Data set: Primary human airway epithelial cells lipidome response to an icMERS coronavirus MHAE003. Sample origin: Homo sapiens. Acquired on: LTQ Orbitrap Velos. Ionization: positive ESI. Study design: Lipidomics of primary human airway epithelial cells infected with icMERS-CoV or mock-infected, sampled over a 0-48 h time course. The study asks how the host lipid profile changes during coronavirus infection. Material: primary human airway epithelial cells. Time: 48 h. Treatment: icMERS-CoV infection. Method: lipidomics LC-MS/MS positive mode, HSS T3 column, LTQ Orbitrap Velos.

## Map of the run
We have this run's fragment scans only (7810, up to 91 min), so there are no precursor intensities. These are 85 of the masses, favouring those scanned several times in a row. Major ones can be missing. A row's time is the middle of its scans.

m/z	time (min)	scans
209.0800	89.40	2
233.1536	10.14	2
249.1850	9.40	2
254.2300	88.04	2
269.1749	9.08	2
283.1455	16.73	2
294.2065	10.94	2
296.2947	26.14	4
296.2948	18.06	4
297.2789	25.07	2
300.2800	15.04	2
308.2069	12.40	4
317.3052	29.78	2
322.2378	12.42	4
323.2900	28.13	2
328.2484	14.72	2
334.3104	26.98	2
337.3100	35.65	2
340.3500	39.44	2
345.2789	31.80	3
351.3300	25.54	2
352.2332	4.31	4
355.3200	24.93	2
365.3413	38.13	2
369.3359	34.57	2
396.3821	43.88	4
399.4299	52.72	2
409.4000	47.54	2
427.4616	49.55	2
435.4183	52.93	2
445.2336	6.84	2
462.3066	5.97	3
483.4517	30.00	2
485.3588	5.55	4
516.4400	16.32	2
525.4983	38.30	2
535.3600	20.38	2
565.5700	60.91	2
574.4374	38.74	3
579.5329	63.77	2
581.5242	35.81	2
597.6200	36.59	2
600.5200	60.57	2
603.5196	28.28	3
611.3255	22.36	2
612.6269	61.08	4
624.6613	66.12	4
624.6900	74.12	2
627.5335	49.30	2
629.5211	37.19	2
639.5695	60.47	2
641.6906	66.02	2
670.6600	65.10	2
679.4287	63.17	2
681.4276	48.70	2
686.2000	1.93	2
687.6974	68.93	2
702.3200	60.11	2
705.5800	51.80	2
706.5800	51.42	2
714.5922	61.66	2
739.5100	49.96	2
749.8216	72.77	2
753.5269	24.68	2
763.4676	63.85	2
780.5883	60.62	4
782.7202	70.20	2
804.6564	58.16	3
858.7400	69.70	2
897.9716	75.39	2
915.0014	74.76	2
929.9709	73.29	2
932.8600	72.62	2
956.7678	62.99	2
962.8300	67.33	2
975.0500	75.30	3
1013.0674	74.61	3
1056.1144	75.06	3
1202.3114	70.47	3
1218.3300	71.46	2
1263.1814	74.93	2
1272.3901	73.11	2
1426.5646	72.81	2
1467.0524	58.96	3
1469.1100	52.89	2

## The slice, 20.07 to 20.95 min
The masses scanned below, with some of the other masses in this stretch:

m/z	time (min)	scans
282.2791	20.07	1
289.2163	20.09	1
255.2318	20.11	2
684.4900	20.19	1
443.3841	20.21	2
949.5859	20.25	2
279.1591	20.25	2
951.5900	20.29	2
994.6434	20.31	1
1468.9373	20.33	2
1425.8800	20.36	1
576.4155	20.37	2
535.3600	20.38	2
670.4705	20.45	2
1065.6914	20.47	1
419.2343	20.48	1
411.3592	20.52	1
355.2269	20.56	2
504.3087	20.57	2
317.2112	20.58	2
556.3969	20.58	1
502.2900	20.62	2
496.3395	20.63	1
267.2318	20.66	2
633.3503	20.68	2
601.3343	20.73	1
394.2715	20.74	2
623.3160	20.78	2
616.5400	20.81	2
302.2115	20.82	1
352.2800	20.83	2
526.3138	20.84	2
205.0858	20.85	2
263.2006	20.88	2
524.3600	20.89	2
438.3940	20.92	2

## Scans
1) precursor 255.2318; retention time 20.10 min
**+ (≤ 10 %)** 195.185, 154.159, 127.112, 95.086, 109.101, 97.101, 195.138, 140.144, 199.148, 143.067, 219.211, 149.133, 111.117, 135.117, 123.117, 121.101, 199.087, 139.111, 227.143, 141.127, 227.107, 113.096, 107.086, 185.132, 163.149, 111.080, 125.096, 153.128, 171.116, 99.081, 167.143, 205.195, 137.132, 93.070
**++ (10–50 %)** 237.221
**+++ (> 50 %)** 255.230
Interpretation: Ion C16H31O2+, likely [M+H]+ of C16H30O2; structure open. Estimated probability 0.72.
Assigned peaks:
93.070: C7H9+
95.086: C7H11+
97.101: C7H13+
99.081: C6H11O+
107.086: C8H11+
109.101: C8H13+
111.080: C7H11O+
111.117: C8H15+
113.096: C7H13O+
121.101: C9H13+
123.117: C9H15+
125.096: C8H13O+
127.112: C8H15O+
135.117: C10H15+
137.132: C10H17+
139.111: C9H15O+
141.127: C9H17O+
153.128: C10H17O+
167.143: C11H19O+ (C5H12O lost)
205.195: C15H25+
219.211: C16H27+ (2 H2O lost)
237.221: C16H29O+ (H2O lost)
255.230: C16H31O2+ (precursor)

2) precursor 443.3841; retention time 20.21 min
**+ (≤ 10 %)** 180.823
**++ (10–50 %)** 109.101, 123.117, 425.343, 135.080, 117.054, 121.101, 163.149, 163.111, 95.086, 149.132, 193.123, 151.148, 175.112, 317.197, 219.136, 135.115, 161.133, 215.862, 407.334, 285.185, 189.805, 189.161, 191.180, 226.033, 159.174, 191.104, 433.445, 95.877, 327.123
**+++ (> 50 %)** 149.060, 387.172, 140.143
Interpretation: Small ions: 163.149 C12H19+, 161.133 C12H17+, 159.174 C10H23O+, 151.148 C11H19+, 140.143 C9H18N+, 123.117 C9H15+, 121.101 C9H13+, 117.054 C5H9O3+, 109.101 C8H13+, 95.086 C7H11+.

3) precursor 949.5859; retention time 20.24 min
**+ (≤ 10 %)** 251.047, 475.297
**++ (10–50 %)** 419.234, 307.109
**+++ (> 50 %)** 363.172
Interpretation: Tentative composition C56H87O8P2+. Estimated probability 0.68.
Assigned peaks:
251.047: C12H12O4P+

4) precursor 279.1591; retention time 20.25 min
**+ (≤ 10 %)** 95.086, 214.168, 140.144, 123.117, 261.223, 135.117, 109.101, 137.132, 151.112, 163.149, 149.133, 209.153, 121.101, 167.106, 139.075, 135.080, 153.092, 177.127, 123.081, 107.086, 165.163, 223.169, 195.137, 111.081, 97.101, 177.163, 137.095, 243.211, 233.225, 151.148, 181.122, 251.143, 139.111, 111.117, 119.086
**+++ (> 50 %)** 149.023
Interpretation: Ion C16H23O4+, likely [M+H]+ of C16H22O4; structure open. Estimated probability 1.00. Likely class: Benzene and substituted derivatives.
Ranked candidates for C16H22O4 [M+H]+:
Diisobutyl phthalate, CC(C)COC(=O)c1ccccc1C(=O)OCC(C)C, p=17%
Dibutyl phthalate, CCCCOC(=O)c1ccccc1C(=O)OCCCC, p=15%
Octyl hydrogen phthalate, CCCCCCCCOC(=O)c1ccccc1C(=O)O, p=11%
MEHP, CCCCC(CC)COC(=O)c1ccccc1C(=O)O, p=7%
something else, p=50%
Assigned peaks:
95.086: C7H11+
123.117: C9H15+
135.117: C10H15+
149.023: C8H5O3+

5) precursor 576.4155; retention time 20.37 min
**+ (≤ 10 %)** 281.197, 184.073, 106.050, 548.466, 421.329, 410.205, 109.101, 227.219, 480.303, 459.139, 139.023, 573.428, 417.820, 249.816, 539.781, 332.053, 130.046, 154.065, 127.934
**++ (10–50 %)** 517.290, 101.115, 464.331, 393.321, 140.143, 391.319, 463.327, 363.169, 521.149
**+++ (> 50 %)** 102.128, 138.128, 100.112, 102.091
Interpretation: Small ions: 140.143 C9H18N+, 138.128 C9H16N+, 109.101 C8H13+, 106.050 C3H8NO3+, 102.128 C6H16N+, 100.112 C6H14N+.

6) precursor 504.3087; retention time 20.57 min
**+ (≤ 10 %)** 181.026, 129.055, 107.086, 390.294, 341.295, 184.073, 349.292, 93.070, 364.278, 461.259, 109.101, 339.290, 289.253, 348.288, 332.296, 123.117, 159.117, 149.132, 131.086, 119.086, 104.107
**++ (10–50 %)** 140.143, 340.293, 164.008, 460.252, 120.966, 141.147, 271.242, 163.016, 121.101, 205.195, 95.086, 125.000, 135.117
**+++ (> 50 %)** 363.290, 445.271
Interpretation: Tentative composition C25H47NO7P+. Estimated probability 0.67. Likely class: Glycerophospholipids.
Assigned peaks:
93.070: C7H9+
95.086: C7H11+
107.086: C8H11+
109.101: C8H13+
119.086: C9H11+
121.101: C9H13+
123.117: C9H15+
125.000: C2H6O4P+
129.055: C6H9O3+
131.086: C10H11+
135.117: C10H15+
140.143: C9H18N+
149.132: C11H17+
159.117: C12H15+
163.016: C5H8O4P+
181.026: C5H10O5P+
184.073: C5H15NO4P+
205.195: C15H25+
271.242: C20H31+
289.253: C20H33O+
332.296: C22H38NO+
339.290: C21H39O3+
348.288: C22H38NO2+
363.290: C23H39O3+
445.271: C23H42O6P+ (C2H5NO lost)

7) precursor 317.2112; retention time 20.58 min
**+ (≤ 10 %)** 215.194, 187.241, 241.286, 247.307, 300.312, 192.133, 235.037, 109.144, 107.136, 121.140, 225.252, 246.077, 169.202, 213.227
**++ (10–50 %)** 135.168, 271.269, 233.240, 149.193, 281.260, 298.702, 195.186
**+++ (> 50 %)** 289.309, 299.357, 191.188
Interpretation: Ion formula C20H29O3+; adduct and structure open. This scan alone may not settle the call. Some main peaks are unassigned, so the spectrum may be mixed.

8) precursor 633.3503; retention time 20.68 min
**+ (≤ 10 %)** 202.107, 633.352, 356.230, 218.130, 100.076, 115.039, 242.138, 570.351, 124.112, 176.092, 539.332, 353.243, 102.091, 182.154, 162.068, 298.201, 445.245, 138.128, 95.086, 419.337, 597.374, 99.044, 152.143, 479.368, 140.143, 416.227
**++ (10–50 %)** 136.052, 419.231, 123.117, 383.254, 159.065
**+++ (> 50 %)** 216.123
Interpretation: Small ions: 124.112 C8H14N+, 123.117 C9H15+, 115.039 C5H7O3+.

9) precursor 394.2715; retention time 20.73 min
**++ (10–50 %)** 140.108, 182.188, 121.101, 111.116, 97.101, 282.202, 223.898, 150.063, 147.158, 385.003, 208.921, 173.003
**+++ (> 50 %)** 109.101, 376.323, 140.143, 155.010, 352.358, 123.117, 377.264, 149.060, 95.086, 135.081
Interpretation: Small ions: 140.143 C9H18N+, 140.108 C8H14NO+, 123.117 C9H15+, 121.101 C9H13+, 111.116 C8H15+, 109.101 C8H13+, 97.101 C7H13+, 95.086 C7H11+.

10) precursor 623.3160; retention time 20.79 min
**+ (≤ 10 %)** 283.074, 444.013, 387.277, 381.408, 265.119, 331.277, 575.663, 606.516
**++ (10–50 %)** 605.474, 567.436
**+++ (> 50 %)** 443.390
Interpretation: Ion formula C27H53NaO12P+; adduct and structure open. This scan alone may not settle the call. Some main peaks are unassigned, so the spectrum may be mixed.

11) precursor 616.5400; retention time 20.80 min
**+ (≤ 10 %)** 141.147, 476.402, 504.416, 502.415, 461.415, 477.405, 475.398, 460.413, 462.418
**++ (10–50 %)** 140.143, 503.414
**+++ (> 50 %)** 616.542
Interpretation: Reads as inorganic or metal-containing ion. This scan alone may not settle the call. Estimated probability 0.78.

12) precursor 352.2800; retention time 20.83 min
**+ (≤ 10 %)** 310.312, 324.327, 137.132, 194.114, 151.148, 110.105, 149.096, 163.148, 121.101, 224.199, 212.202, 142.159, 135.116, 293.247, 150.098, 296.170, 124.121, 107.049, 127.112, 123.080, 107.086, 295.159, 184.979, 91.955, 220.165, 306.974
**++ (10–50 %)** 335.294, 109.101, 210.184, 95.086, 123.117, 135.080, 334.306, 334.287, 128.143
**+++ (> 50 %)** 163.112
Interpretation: Small ions: 163.148 C12H19+, 151.148 C11H19+, 142.159 C9H20N+, 137.132 C10H17+, 128.143 C8H18N+, 123.117 C9H15+, 121.101 C9H13+, 109.101 C8H13+, 95.086 C7H11+.

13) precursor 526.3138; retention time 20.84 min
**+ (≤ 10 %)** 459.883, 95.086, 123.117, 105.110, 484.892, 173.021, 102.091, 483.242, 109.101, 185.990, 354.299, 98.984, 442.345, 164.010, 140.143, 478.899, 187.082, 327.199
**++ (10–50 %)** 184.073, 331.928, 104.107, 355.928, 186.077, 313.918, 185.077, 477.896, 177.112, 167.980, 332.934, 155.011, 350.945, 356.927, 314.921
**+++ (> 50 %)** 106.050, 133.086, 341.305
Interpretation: Likely the lipid LPS 18:0 (C24H48NO9P, [M+H]+). Estimated probability 0.75.
Assigned peaks:
95.086: C7H11+
98.984: H4O4P+
102.091: C5H12NO+
104.107: C5H14NO+
106.050: C3H8NO3+
109.101: C8H13+
123.117: C9H15+
133.086: C6H13O3+
140.143: C9H18N+
155.011: C3H8O5P+
164.010: C4H7NO4P+
173.021: C3H10O6P+
177.112: C8H17O4+
184.073: C5H15NO4P+
186.077: C8H12NO4+
341.305: C21H41O3+
354.299: C21H40NO3+

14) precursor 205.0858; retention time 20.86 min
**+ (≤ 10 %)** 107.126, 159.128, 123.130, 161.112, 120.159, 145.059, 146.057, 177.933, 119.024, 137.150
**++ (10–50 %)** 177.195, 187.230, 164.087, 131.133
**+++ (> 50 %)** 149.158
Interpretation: Ion formula C12H13O3+; adduct and structure open. This scan alone may not settle the call. Some main peaks are unassigned, so the spectrum may be mixed.

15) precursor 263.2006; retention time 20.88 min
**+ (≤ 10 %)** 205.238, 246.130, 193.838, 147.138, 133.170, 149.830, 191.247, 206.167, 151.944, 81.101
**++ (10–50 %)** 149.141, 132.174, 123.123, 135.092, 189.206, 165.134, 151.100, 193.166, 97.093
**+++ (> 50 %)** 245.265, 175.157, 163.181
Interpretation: Ion formula C17H27O2+; adduct and structure open. This scan alone may not settle the call. Some main peaks are unassigned, so the spectrum may be mixed.

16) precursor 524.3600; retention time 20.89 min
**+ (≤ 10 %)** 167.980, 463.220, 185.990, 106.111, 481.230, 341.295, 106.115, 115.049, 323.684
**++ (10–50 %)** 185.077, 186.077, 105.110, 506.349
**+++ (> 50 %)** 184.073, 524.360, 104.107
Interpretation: Tentative composition C26H53NO7P+. What was isolated is the M+2 isotope of that ion. Estimated probability 0.76.

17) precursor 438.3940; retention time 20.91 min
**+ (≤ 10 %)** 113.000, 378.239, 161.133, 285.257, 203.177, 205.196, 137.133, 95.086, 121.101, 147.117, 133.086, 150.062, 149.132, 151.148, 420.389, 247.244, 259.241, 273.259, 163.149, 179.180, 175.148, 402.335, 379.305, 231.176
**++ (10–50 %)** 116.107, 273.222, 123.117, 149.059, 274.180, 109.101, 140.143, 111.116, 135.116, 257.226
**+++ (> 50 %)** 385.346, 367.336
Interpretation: Tentative composition C27H52NO3+. Estimated probability 0.78.
Assigned peaks:
95.086: C7H11+
109.101: C8H13+
111.116: C8H15+
121.101: C9H13+
123.117: C9H15+
135.116: C10H15+
137.133: C10H17+
147.117: C11H15+
149.059: C9H9O2+
149.132: C11H17+
151.148: C11H19+
161.133: C12H17+
163.149: C12H19+
175.148: C13H19+
179.180: C13H23+
205.196: C15H25+
247.244: C18H31+
367.336: C27H43+
385.346: C27H45O+ (2 H2O + NH3 lost)

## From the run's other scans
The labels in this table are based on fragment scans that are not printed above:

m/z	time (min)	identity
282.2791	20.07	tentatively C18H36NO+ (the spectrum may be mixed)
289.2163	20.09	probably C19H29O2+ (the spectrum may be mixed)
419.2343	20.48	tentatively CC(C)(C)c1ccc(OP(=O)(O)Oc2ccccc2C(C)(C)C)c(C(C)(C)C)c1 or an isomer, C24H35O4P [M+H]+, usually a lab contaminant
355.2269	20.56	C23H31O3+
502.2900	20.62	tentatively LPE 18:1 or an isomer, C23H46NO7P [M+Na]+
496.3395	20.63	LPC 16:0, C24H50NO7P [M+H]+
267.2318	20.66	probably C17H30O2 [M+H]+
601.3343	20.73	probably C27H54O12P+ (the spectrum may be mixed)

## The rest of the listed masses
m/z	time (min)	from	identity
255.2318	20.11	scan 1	probably C16H30O2 [M+H]+
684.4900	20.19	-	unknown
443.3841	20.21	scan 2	unknown
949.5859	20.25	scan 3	tentatively C56H87O8P2+
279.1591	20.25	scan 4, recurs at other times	probably C16H22O4 [M+H]+ (perhaps background, or a peak's tail)
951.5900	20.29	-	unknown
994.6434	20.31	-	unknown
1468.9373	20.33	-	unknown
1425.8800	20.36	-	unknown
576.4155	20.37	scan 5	unknown
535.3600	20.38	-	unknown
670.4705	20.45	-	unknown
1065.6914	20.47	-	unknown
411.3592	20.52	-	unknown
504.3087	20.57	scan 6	tentatively C25H47NO7P+
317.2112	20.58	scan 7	probably C20H29O3+ (the spectrum may be mixed)
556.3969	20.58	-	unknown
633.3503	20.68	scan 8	unknown
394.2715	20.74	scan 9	unknown
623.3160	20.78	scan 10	probably C27H53NaO12P+ (the spectrum may be mixed)
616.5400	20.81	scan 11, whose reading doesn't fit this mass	unknown
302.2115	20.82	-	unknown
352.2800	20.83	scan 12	unknown
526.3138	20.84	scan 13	likely LPS 18:0, C24H48NO9P [M+H]+
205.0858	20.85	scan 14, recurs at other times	probably C12H13O3+ (the spectrum may be mixed) (perhaps background, or a peak's tail)
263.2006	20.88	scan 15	probably C17H27O2+ (the spectrum may be mixed)
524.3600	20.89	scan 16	perhaps an isotope peak of C26H53NO7P+
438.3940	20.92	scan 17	tentatively C27H52NO3+